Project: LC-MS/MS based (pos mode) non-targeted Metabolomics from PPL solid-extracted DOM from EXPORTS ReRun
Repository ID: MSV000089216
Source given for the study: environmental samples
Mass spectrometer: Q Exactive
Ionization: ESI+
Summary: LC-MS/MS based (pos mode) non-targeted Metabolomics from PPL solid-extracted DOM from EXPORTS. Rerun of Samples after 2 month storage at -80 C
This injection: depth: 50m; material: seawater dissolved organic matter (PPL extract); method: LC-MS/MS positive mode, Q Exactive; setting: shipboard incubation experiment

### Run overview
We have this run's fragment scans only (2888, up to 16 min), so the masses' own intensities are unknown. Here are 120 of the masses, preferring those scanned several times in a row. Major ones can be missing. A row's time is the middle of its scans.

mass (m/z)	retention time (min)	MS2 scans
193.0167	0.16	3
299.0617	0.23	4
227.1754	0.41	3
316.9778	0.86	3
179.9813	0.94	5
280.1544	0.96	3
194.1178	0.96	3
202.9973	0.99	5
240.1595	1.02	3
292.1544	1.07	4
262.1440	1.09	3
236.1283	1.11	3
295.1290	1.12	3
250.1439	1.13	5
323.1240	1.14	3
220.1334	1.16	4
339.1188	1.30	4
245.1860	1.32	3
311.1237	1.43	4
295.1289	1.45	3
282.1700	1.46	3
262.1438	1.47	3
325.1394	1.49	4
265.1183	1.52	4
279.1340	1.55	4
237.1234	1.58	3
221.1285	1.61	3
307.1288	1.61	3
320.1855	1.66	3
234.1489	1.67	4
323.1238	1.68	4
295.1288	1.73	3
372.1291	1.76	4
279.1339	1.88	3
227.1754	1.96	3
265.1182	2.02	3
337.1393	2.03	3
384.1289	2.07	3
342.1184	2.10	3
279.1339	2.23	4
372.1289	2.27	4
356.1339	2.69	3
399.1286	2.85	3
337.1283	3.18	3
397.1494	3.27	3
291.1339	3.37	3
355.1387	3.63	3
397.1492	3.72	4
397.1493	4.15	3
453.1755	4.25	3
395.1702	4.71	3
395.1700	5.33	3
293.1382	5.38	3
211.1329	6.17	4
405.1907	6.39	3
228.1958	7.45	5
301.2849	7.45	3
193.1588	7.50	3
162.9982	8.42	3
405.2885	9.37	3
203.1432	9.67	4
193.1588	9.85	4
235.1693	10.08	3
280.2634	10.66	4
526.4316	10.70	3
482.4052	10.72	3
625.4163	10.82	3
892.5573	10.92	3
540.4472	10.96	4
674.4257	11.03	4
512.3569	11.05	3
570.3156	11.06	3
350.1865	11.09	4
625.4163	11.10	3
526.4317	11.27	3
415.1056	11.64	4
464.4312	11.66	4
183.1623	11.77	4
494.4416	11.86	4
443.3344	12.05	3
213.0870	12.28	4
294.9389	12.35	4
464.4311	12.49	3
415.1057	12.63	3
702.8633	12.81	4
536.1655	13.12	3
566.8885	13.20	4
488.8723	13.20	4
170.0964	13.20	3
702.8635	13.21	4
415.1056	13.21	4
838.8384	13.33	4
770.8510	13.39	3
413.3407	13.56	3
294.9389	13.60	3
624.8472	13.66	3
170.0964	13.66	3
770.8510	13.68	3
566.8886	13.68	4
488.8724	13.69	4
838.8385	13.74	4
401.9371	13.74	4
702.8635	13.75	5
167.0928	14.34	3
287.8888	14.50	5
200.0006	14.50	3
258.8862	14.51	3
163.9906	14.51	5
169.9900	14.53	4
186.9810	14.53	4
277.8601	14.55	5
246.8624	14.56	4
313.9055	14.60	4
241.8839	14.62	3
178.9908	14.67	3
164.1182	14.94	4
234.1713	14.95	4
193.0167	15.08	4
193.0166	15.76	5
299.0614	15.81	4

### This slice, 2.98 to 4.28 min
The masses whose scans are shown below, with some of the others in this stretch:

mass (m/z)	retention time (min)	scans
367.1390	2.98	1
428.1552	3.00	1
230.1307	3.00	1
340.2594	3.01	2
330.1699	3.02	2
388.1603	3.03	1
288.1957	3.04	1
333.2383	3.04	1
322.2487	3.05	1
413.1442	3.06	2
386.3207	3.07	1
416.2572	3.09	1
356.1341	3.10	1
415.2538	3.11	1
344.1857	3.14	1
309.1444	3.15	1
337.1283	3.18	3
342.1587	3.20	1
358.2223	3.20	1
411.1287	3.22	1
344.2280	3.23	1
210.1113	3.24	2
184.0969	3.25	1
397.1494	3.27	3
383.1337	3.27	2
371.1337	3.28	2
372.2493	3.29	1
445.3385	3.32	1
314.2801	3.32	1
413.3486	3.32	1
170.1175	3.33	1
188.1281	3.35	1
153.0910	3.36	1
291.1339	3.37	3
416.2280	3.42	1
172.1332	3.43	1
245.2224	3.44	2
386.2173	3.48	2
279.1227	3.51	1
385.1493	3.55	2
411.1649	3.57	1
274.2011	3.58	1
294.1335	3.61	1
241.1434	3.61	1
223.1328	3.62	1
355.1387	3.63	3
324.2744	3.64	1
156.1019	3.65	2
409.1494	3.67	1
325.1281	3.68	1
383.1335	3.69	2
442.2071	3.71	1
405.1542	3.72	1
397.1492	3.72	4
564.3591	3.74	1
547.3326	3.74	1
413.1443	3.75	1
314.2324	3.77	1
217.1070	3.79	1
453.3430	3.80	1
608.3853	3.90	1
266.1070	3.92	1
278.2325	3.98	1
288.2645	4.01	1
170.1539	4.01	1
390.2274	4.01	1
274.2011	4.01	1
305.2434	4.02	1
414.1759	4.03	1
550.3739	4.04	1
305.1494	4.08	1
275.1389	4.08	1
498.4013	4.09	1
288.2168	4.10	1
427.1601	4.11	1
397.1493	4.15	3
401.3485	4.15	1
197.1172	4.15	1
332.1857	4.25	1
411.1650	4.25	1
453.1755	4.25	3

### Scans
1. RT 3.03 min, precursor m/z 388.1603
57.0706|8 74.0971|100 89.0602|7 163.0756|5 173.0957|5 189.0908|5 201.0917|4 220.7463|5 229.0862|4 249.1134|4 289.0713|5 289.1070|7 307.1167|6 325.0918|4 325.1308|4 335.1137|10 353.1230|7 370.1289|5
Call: The ion is C17H26NO9+.
Assigned peaks:
  335.1137 C17H19O7+ (2 H2O + NH3 lost)
  289.1070 C16H17O5+
  289.0713 C15H13O6+
  249.1134 C14H17O4+ (C3H9NO5 lost)
  229.0862 C14H13O3+
  201.0917 C13H13O2+
  189.0908 C12H13O2+ (C5H13NO7 lost)
  173.0957 C12H13O+
  163.0756 C10H11O2+
  89.0602 C4H9O2+
  57.0706 C4H9+

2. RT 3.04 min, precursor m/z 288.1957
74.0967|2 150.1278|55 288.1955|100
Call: The ion is C18H26NO2+.
Assigned peaks:
  288.1955 C18H26NO2+ (precursor)
  150.1278 C10H16N+ (C8H10O2 lost)
  74.0967 C4H12N+

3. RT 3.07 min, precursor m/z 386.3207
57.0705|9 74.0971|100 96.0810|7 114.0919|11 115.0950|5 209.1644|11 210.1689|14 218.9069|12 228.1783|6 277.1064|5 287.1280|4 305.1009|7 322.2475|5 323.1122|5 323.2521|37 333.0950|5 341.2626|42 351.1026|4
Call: By mass alone: 114.0919 C6H12NO+, 96.0810 C6H10N+, 74.0971 C4H12N+, 57.0705 C4H9+.

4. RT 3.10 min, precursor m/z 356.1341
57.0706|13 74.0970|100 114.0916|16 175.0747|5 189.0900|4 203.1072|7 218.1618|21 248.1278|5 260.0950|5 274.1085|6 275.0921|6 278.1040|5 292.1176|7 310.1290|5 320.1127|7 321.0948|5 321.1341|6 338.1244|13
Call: The ion is C16H22NO8+.
Assigned peaks:
  338.1244 C16H20NO7+ (H2O lost)
  310.1290 C15H20NO6+ (CH2O2 lost)
  278.1040 C14H16NO5+ (C2H6O3 lost)
  275.0921 C15H15O5+
  274.1085 C15H16NO4+
  203.1072 C13H15O2+ (C3H7NO6 lost)
  114.0916 C6H12NO+
  74.0970 C4H12N+
  57.0706 C4H9+

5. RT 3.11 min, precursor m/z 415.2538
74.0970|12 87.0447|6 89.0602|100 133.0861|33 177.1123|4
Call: [M+H]+ of C18H38O10: Nonaethylene glycol, OCCOCCOCCOCCOCCOCCOCCOCCOCCO.
Assigned peaks:
  133.0861 C6H13O3+ (*CCOCCOCCO)
  89.0602 C4H9O2+ (*CCOCCO)
  87.0447 C4H7O2+
Possible structures for C18H38O10 [M+H]+ (probability):
  Nonaethylene glycol, OCCOCCOCCOCCOCCOCCOCCOCCOCCO (91%)
  not listed (9%)

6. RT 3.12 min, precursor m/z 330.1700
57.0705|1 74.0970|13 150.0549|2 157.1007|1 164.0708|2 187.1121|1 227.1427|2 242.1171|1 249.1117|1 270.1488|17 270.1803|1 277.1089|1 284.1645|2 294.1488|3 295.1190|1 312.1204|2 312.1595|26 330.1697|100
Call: The ion is C19H24NO4+.
Assigned peaks:
  330.1697 C19H24NO4+ (precursor)
  312.1595 C19H22NO3+ (H2O lost)
  294.1488 C19H20NO2+ (2 H2O lost)
  284.1645 C18H22NO2+ (CH2O2 lost)
  270.1488 C17H20NO2+ (C2H4O2 lost)
  187.1121 C13H15O+ (C6H9NO3 lost)
  164.0708 C9H10NO2+ (C10H14O2 lost)
  150.0549 C8H8NO2+ (C11H16O2 lost)
  74.0970 C4H12N+
  57.0705 C4H9+

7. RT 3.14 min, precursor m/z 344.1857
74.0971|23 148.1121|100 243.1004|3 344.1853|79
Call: The ion is C20H26NO4+.
Assigned peaks:
  344.1853 C20H26NO4+ (precursor)
  148.1121 C10H14N+ (C10H12O4 lost)
  74.0971 C4H12N+

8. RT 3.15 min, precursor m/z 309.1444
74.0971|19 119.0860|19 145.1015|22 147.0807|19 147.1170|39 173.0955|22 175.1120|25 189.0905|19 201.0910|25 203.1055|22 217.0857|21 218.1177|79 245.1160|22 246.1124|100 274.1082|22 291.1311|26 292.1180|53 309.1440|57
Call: The ion is C15H21N2O5+.
Assigned peaks:
  309.1440 C15H21N2O5+ (precursor)
  292.1180 C15H18NO5+ (NH3 lost)
  274.1082 C15H16NO4+ (H2O + NH3 lost)
  246.1124 C14H16NO3+ (CH5NO2 lost)
  218.1177 C13H16NO2+ (C2H5NO3 lost)
  217.0857 C13H13O3+ (C2H8N2O2 lost)
  201.0910 C13H13O2+ (C2H8N2O3 lost)
  175.1120 C12H15O+ (C3H6N2O4 lost)
  147.1170 C11H15+ (C4H6N2O5 lost)
  147.0807 C10H11O+ (C5H10N2O4 lost)
  145.1015 C11H13+ (C4H8N2O5 lost)
  119.0860 C9H11+ (C6H10N2O5 lost)
  74.0971 C4H12N+

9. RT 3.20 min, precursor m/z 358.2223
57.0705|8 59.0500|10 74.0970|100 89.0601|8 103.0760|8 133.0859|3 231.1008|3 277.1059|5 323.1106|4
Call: Best ion formula, uncertain: C18H32NO6+.
Assigned peaks:
  103.0760 C5H11O2+
  89.0601 C4H9O2+
  74.0970 C4H12N+
  59.0500 C3H7O+
  57.0705 C4H9+

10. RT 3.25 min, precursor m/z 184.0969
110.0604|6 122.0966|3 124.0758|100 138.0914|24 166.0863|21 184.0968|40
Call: Ion C9H14NO3+, likely [M+H]+ of C9H13NO3; structure open.
Assigned peaks:
  184.0968 C9H14NO3+ (precursor)
  166.0863 C9H12NO2+ (H2O lost)
  138.0914 C8H12NO+ (CH2O2 lost)
  124.0758 C7H10NO+ (C2H4O2 lost)
  110.0604 C6H8NO+ (C3H6O2 lost)
Possible structures for C9H13NO3 [M+H]+ (probability):
  CC1(C)OC(=O)C2C(=O)NCCC21 (7%)
  O=C(O)CC12CCCN1C(=O)CC2 (in silico) (4%)
  not listed (89%)

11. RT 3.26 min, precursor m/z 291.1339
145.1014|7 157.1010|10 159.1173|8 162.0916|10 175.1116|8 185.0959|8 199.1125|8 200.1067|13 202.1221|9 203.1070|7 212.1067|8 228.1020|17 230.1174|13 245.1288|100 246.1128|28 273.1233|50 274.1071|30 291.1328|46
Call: The ion is C15H19N2O4+.
Assigned peaks:
  291.1328 C15H19N2O4+ (precursor)
  273.1233 C15H17N2O3+ (H2O lost)
  246.1128 C14H16NO3+ (CH3NO lost)
  245.1288 C14H17N2O2+ (CH2O2 lost)
  230.1174 C14H16NO2+ (CH3NO2 lost)
  228.1020 C14H14NO2+ (CH5NO2 lost)
  212.1067 C14H14NO+ (CH5NO3 lost)
  203.1070 C13H15O2+ (C2H4N2O2 lost)
  200.1067 C13H14NO+ (C2H5NO3 lost)
  199.1125 C14H15O+ (CH4N2O3 lost)
  185.0959 C13H13O+ (C2H6N2O3 lost)
  175.1116 C12H15O+ (C3H4N2O3 lost)
  162.0916 C10H12NO+ (C5H7NO3 lost)
  159.1173 C12H15+ (C3H4N2O4 lost)
  157.1010 C12H13+ (C3H6N2O4 lost)
  145.1014 C11H13+ (C4H6N2O4 lost)

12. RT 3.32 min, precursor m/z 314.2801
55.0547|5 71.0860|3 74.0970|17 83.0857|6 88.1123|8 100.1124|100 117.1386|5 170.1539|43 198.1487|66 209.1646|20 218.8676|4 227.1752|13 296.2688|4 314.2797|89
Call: Ion C17H36N3O2+, likely [M+H]+ of C17H35N3O2; structure open.
Assigned peaks:
  314.2797 C17H36N3O2+ (precursor)
  227.1752 C12H23N2O2+ (C5H13N lost)
  198.1487 C11H20NO2+ (C6H16N2 lost)
  170.1539 C10H20NO+ (C7H16N2O lost)
  117.1386 C6H17N2+ (C11H19NO2 lost)
  100.1124 C6H14N+
  88.1123 C5H14N+
  83.0857 C6H11+
  74.0970 C4H12N+
  55.0547 C4H7+
Possible structures for C17H35N3O2 [M+H]+ (probability):
  CCCCCNC(=O)CCCCC(=O)NCCCCCCN (in silico) (20%)
  not listed (80%)

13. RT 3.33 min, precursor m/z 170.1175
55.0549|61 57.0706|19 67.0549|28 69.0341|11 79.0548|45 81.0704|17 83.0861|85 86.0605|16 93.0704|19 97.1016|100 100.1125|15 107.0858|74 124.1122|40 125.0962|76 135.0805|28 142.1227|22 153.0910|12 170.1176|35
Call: Level 3: related to the [M+H-H2O]+ ion of Azelaic acid, O=C(O)CCCCCCCC(=O)O, with +HN -O (-0.9840 Da). Ion formula C9H16NO2+. Reads as O replaced by NH (such as acid to amide). Treat the relationship as a lead only.
Assigned peaks:
  170.1176 C9H16NO2+ (precursor)
  135.0805 C9H11O+ (H2O + NH3 lost)
  125.0962 C8H13O+ (CH3NO lost)
  124.1122 C8H14N+ (CH2O2 lost)
  107.0858 C8H11+ (CH5NO2 lost)
  100.1125 C6H14N+ (C3H2O2 lost)
  97.1016 C7H13+ (C2H3NO2 lost)
  93.0704 C7H9+ (C2H7NO2 lost)
  86.0605 C4H8NO+ (C5H8O lost)
  83.0861 C6H11+ (C3H5NO2 lost)
  81.0704 C6H9+ (C3H7NO2 lost)
  79.0548 C6H7+ (C3H9NO2 lost)
  69.0341 C4H5O+ (C5H11NO lost)
  67.0549 C5H7+ (C4H9NO2 lost)
  55.0549 C4H7+ (C5H9NO2 lost)

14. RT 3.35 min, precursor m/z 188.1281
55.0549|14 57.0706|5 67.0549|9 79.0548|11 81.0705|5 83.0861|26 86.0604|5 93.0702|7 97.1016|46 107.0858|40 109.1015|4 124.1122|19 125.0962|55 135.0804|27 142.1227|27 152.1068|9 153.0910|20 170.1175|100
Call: [M+H]+ of C9H17NO3; best candidate, uncertain: 9-amino-9-oxononanoic acid, NC(=O)CCCCCCCC(=O)O. Likely class: Fatty Acyls.
Assigned peaks:
  170.1175 C9H16NO2+ (H2O lost)
  153.0910 C9H13O2+ (H2O + NH3 lost)
  152.1068 C9H14NO+ (2 H2O lost)
  142.1227 C8H16NO+ (CH2O2 lost)
  135.0804 C9H11O+ (2 H2O + NH3 lost)
  125.0962 C8H13O+ (CH5NO2 lost)
  124.1122 C8H14N+ (CH2O2 + H2O lost)
  109.1015 C8H13+ (CH5NO3 lost)
  107.0858 C8H11+
  97.1016 C7H13+ (C2H5NO3 lost)
  93.0702 C7H9+
  86.0604 C4H8NO+ (C5H10O2 lost)
  83.0861 C6H11+ (C3H7NO3 lost)
  81.0705 C6H9+ (C3H9NO3 lost)
  79.0548 C6H7+
  67.0549 C5H7+ (C4H11NO3 lost)
  57.0706 C4H9+ (C5H9NO3 lost)
  55.0549 C4H7+ (C5H11NO3 lost)
Possible structures for C9H17NO3 [M+H]+ (probability):
  9-amino-9-oxononanoic acid, NC(=O)CCCCCCCC(=O)O (52%)
  8-amino-7-oxononanoic acid, CC(N)C(=O)CCCCCC(=O)O (7%)
  8-amino-2-methyl-8-oxooctanoic acid, CC(CCCCCC(N)=O)C(=O)O (5%)
  not listed (36%)

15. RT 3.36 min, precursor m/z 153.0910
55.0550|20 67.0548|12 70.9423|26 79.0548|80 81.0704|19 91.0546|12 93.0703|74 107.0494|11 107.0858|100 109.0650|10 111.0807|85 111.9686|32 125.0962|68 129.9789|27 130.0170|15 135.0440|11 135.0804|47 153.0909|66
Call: The ion is C9H13O2+. Possibly formed in the source.
Assigned peaks:
  153.0909 C9H13O2+ (precursor)
  135.0804 C9H11O+ (H2O lost)
  125.0962 C8H13O+ (CO lost)
  111.0807 C7H11O+ (C2H2O lost)
  109.0650 C7H9O+ (C2H4O lost)
  107.0858 C8H11+ (CH2O2 lost)
  107.0494 C7H7O+ (C2H6O lost)
  93.0703 C7H9+ (C2H4O2 lost)
  91.0546 C7H7+ (C2H6O2 lost)
  81.0704 C6H9+ (C3H4O2 lost)
  79.0548 C6H7+ (C3H6O2 lost)
  67.0548 C5H7+ (C4H6O2 lost)
  55.0550 C4H7+ (C5H6O2 lost)

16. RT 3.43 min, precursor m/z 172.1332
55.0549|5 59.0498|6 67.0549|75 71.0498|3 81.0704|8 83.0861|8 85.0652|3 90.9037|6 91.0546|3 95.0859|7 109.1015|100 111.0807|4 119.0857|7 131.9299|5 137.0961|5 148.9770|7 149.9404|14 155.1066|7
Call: The ion is C9H18NO2+.
Assigned peaks:
  155.1066 C9H15O2+ (NH3 lost)
  137.0961 C9H13O+ (H2O + NH3 lost)
  119.0857 C9H11+ (2 H2O + NH3 lost)
  109.1015 C8H13+ (CH5NO2 lost)
  95.0859 C7H11+ (C2H7NO2 lost)
  83.0861 C6H11+ (C3H7NO2 lost)
  81.0704 C6H9+ (C3H9NO2 lost)
  67.0549 C5H7+ (C4H11NO2 lost)
  59.0498 C3H7O+ (C6H11NO lost)
  55.0549 C4H7+ (C5H11NO2 lost)

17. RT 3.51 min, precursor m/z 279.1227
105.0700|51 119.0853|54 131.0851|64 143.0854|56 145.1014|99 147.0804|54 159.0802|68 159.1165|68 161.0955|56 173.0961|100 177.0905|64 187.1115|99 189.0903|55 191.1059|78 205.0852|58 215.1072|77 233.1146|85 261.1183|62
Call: The ion is C15H19O5+.
Assigned peaks:
  215.1072 C14H15O2+ (CH2O2 + H2O lost)
  187.1115 C13H15O+ (C2H4O4 lost)
  173.0961 C12H13O+ (C3H6O4 lost)
  159.1165 C12H15+ (C3H4O5 lost)
  159.0802 C11H11O+ (C4H8O4 lost)
  147.0804 C10H11O+ (C5H8O4 lost)
  145.1014 C11H13+ (C4H6O5 lost)
  143.0854 C11H11+ (C4H8O5 lost)
  131.0851 C10H11+ (C5H8O5 lost)
  119.0853 C9H11+ (C6H8O5 lost)
  105.0700 C8H9+ (C7H10O5 lost)

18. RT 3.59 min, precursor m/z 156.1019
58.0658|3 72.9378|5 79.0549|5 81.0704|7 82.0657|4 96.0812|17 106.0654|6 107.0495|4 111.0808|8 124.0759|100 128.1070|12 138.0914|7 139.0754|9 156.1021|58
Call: Ion C8H14NO2+, likely [M+H]+ of C8H13NO2; structure open.
Assigned peaks:
  156.1021 C8H14NO2+ (precursor)
  139.0754 C8H11O2+ (NH3 lost)
  138.0914 C8H12NO+ (H2O lost)
  128.1070 C7H14NO+ (CO lost)
  124.0759 C7H10NO+ (CH4O lost)
  111.0808 C7H11O+ (CH3NO lost)
  106.0654 C7H8N+
  96.0812 C6H10N+ (C2H4O2 lost)
  81.0704 C6H9+ (C2H5NO2 lost)
  79.0549 C6H7+ (C2H7NO2 lost)

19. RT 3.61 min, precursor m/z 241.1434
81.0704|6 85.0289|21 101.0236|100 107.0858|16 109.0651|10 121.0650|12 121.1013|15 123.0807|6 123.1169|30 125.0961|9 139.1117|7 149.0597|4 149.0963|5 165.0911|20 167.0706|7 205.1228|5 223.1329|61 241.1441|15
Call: Ion C13H21O4+, likely [M+H]+ of C13H20O4; structure open.
Assigned peaks:
  241.1441 C13H21O4+ (precursor)
  223.1329 C13H19O3+ (H2O lost)
  205.1228 C13H17O2+ (2 H2O lost)
  167.0706 C9H11O3+ (C4H10O lost)
  165.0911 C10H13O2+ (C3H8O2 lost)
  149.0963 C10H13O+ (C3H8O3 lost)
  139.1117 C9H15O+ (C4H6O3 lost)
  125.0961 C8H13O+ (C5H8O3 lost)
  123.1169 C9H15+ (C4H6O4 lost)
  123.0807 C8H11O+ (C5H10O3 lost)
  121.1013 C9H13+ (C4H8O4 lost)
  121.0650 C8H9O+ (C5H12O3 lost)
  109.0651 C7H9O+ (C6H12O3 lost)
  107.0858 C8H11+ (C5H10O4 lost)
  101.0236 C4H5O3+ (C9H16O lost)
  85.0289 C4H5O2+ (C9H16O2 lost)
  81.0704 C6H9+ (C7H12O4 lost)

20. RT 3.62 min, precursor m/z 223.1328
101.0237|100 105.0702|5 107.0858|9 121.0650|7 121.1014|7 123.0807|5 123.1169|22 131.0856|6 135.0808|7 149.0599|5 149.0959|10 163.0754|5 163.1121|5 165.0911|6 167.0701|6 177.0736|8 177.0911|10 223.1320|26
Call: Comes out with scan 19, and together they fit one molecule, C13H20O4, as [M+H]+ there and [M+H-H2O]+ here. That would make the ion C13H19O3+.
Assigned peaks:
  223.1320 C13H19O3+ (precursor)
  177.0911 C11H13O2+ (C2H6O lost)
  167.0701 C9H11O3+ (C4H8 lost)
  165.0911 C10H13O2+ (C3H6O lost)
  163.1121 C11H15O+ (C2H4O2 lost)
  163.0754 C10H11O2+ (C3H8O lost)
  149.0959 C10H13O+ (C3H6O2 lost)
  149.0599 C9H9O2+ (C4H10O lost)
  135.0808 C9H11O+ (C4H8O2 lost)
  131.0856 C10H11+ (C3H8O3 lost)
  123.1169 C9H15+ (C4H4O3 lost)
  123.0807 C8H11O+ (C5H8O2 lost)
  121.1014 C9H13+ (C4H6O3 lost)
  121.0650 C8H9O+ (C5H10O2 lost)
  107.0858 C8H11+ (C5H8O3 lost)
  105.0702 C8H9+ (C5H10O3 lost)
  101.0237 C4H5O3+ (C9H14 lost)

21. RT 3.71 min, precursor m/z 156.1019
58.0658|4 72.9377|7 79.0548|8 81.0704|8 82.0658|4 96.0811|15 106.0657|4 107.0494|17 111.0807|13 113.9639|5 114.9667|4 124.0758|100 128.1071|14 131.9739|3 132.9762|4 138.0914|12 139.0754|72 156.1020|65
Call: The ion is C8H14NO2+.
Assigned peaks:
  156.1020 C8H14NO2+ (precursor)
  139.0754 C8H11O2+ (NH3 lost)
  138.0914 C8H12NO+ (H2O lost)
  128.1071 C7H14NO+ (CO lost)
  124.0758 C7H10NO+ (CH4O lost)
  111.0807 C7H11O+ (CH3NO lost)
  107.0494 C7H7O+
  96.0811 C6H10N+ (C2H4O2 lost)
  81.0704 C6H9+ (C2H5NO2 lost)
  79.0548 C6H7+ (C2H7NO2 lost)

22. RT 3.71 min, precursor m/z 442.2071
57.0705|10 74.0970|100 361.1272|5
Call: By mass alone: 74.0970 C4H12N+, 57.0705 C4H9+.

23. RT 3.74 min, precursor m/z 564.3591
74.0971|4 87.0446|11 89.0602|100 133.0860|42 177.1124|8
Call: Formula C24H50O13, ion [M+NH4]+. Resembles dodecaethylene glycol (OCCOCCOCCOCCOCCOCCOCCOCCOCCOCCOCCOCCO) but not peak for peak; possibly an isomer.
Assigned peaks:
  177.1124 C8H17O4+
  133.0860 C6H13O3+
  89.0602 C4H9O2+
  87.0446 C4H7O2+

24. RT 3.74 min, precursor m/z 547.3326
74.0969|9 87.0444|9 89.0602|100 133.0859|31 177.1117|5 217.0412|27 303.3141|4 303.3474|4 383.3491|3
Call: Appears at about the same time as scan 23, and the two masses fit one molecule, C24H50O13, as [M+NH4]+ there and [M+H]+ here. [M+H]+ of C24H50O13; best candidate, uncertain: dodecaethylene glycol, OCCOCCOCCOCCOCCOCCOCCOCCOCCOCCOCCOCCO. Likely class: Organooxygen compounds. This scan alone may not settle the call.
Assigned peaks:
  177.1117 C8H17O4+
  133.0859 C6H13O3+
  89.0602 C4H9O2+
  87.0444 C4H7O2+
Possible structures for C24H50O13 [M+H]+ (probability):
  dodecaethylene glycol, OCCOCCOCCOCCOCCOCCOCCOCCOCCOCCOCCOCCO (59%)
  not listed (41%)

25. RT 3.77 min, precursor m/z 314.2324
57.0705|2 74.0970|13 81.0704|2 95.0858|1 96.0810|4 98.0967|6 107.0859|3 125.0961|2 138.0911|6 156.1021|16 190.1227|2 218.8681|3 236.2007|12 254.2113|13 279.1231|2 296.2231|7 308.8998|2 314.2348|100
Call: The ion is C17H32NO4+.
Assigned peaks:
  314.2348 C17H32NO4+ (precursor)
  296.2231 C17H30NO3+ (H2O lost)
  254.2113 C15H28NO2+ (C2H4O2 lost)
  236.2007 C15H26NO+ (C2H6O3 lost)
  156.1021 C8H14NO2+ (C9H18O2 lost)
  138.0911 C8H12NO+ (C9H20O3 lost)
  125.0961 C8H13O+ (C9H19NO3 lost)
  107.0859 C8H11+
  98.0967 C6H12N+
  96.0810 C6H10N+
  95.0858 C7H11+
  81.0704 C6H9+
  74.0970 C4H12N+
  57.0705 C4H9+

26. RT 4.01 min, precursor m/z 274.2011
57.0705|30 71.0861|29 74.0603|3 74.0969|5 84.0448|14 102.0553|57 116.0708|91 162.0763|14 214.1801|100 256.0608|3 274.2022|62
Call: Ion C14H28NO4+, likely [M+H]+ of C14H27NO4; structure open.
Assigned peaks:
  274.2022 C14H28NO4+ (precursor)
  214.1801 C12H24NO2+ (C2H4O2 lost)
  162.0763 C6H12NO4+ (C8H16 lost)
  116.0708 C5H10NO2+ (C9H18O2 lost)
  102.0553 C4H8NO2+ (C10H20O2 lost)
  84.0448 C4H6NO+ (C10H22O3 lost)
  74.0969 C4H12N+
  71.0861 C5H11+
  57.0705 C4H9+

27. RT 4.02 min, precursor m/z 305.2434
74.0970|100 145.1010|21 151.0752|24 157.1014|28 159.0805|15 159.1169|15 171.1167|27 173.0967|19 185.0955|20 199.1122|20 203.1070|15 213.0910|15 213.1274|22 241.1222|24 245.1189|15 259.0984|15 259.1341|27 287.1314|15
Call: The ion is C15H33N2O4+. Another ion of the same compound would help confirm this. Much of the strong signal is not assigned to this ion.

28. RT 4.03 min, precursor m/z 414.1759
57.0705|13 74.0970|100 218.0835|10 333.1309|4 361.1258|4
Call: The ion is C19H28NO9+.
Assigned peaks:
  57.0705 C4H9+

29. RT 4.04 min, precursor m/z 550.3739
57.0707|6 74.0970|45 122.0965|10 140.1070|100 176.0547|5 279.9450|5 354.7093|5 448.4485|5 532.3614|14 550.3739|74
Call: Ion C31H52NO7+, likely [M+H]+ of C31H51NO7; structure open.
Assigned peaks:
  550.3739 C31H52NO7+ (precursor)
  140.1070 C8H14NO+
  122.0965 C8H12N+
  74.0970 C4H12N+
  57.0707 C4H9+

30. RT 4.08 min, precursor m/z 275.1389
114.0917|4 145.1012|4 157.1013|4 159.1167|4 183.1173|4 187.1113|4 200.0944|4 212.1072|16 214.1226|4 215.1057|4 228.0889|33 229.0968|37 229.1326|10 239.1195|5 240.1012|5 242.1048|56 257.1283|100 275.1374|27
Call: Ion C15H19N2O3+, likely [M+H]+ of C15H18N2O3; structure open.
Assigned peaks:
  275.1374 C15H19N2O3+ (precursor)
  257.1283 C15H17N2O2+ (H2O lost)
  242.1048 C14H14N2O2+•
  239.1195 C15H15N2O+ (2 H2O lost)
  212.1072 C14H14NO+ (CH5NO2 lost)
  183.1173 C14H15+ (CH4N2O3 lost)
  145.1012 C11H13+ (C4H6N2O3 lost)

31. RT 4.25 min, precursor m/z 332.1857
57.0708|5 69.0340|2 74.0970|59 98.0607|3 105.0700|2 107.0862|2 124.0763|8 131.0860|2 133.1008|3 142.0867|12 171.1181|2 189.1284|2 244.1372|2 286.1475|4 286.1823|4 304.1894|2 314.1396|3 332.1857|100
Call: The ion is C19H26NO4+.
Assigned peaks:
  332.1857 C19H26NO4+ (precursor)
  142.0867 C7H12NO2+ (C12H14O2 lost)
  133.1008 C10H13+ (C9H13NO4 lost)
  124.0763 C7H10NO+
  98.0607 C5H8NO+
  74.0970 C4H12N+
  57.0708 C4H9+

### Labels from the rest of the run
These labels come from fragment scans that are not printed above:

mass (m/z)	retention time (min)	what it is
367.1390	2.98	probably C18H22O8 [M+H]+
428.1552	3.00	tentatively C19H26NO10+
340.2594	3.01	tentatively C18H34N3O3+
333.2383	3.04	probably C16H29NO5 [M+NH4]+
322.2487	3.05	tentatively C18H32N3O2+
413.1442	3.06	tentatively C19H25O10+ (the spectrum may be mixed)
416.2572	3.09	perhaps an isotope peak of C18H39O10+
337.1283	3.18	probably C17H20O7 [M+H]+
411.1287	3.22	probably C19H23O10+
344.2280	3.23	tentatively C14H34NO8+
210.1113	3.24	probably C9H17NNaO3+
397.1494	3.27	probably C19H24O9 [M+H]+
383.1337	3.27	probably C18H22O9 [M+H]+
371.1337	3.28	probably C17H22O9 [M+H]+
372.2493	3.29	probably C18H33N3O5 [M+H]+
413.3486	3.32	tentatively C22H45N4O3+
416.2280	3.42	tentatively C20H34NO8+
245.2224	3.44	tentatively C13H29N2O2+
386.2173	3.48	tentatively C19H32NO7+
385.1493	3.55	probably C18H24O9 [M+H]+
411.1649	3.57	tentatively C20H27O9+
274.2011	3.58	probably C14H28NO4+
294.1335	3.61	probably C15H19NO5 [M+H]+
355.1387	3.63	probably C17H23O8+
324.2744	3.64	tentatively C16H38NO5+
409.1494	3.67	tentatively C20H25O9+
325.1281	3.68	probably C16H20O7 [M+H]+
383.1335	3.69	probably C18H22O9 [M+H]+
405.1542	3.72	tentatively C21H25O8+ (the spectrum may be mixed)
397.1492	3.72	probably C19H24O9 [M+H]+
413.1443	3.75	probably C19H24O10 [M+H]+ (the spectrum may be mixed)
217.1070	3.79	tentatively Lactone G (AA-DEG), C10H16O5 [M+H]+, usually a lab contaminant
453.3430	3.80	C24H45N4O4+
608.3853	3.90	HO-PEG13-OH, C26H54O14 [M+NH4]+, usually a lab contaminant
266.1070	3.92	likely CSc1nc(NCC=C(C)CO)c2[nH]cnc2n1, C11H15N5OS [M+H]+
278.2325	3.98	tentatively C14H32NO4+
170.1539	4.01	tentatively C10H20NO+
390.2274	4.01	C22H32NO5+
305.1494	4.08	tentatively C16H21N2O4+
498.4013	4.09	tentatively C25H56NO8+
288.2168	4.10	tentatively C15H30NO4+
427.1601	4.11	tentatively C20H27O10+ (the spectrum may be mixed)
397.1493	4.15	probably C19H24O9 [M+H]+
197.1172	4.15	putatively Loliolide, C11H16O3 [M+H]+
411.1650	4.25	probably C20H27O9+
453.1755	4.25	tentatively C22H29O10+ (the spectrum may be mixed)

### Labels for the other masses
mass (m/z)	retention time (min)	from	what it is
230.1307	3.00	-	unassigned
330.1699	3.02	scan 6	C19H24NO4+
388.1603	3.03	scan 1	C17H26NO9+
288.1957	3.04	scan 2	C18H26NO2+
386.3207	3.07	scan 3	unassigned
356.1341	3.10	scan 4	C16H22NO8+
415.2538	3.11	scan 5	Nonaethylene glycol, C18H38O10 [M+H]+, usually a lab contaminant
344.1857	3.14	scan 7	C20H26NO4+
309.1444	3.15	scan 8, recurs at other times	C15H21N2O5+ (perhaps background, or a peak's tail)
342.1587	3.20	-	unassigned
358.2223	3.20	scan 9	tentatively C18H32NO6+
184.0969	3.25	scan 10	probably C9H13NO3 [M+H]+
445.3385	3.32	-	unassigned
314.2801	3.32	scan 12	probably C17H35N3O2 [M+H]+
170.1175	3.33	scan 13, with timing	probably [M+H-H2O]+ of the molecule that gives 188.1281 (tentatively 9-amino-9-oxononanoic acid)
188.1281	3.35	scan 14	tentatively 9-amino-9-oxononanoic acid, C9H17NO3 [M+H]+
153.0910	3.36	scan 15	C9H13O2+
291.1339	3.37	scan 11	C15H19N2O4+
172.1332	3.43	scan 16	C9H18NO2+
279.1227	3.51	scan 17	C15H19O5+
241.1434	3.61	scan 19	probably C13H20O4 [M+H]+
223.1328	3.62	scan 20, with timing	probably [M+H-H2O]+ of the molecule that gives 241.1434 (C13H20O4)
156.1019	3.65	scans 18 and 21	probably C8H13NO2 [M+H]+
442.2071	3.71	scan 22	unassigned
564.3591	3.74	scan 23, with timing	probably [M+NH4]+ of the molecule that gives 547.3326 (tentatively dodecaethylene glycol), usually a lab contaminant
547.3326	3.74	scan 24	tentatively dodecaethylene glycol, C24H50O13 [M+H]+, usually a lab contaminant
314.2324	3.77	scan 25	C17H32NO4+
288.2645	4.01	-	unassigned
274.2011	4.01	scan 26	probably C14H27NO4 [M+H]+
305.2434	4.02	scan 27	probably C15H33N2O4+ (the spectrum may be mixed)
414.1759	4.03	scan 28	C19H28NO9+
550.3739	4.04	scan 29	probably C31H51NO7 [M+H]+
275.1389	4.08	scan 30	probably C15H18N2O3 [M+H]+
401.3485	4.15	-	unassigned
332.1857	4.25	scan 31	C19H26NO4+

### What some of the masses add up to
- At 3.35 min, 2 masses probably come from one molecule, tentatively 9-amino-9-oxononanoic acid (C9H17NO3): 188.1281 [M+H]+ and 170.1175 [M+H-H2O]+.
- At 3.61 min, 2 masses probably come from one molecule, C13H20O4: 241.1434 [M+H]+ and 223.1328 [M+H-H2O]+.
- At 3.74 min, 2 masses probably come from one molecule, tentatively dodecaethylene glycol (C24H50O13), usually a lab contaminant: 547.3326 [M+H]+ and 564.3591 [M+NH4]+.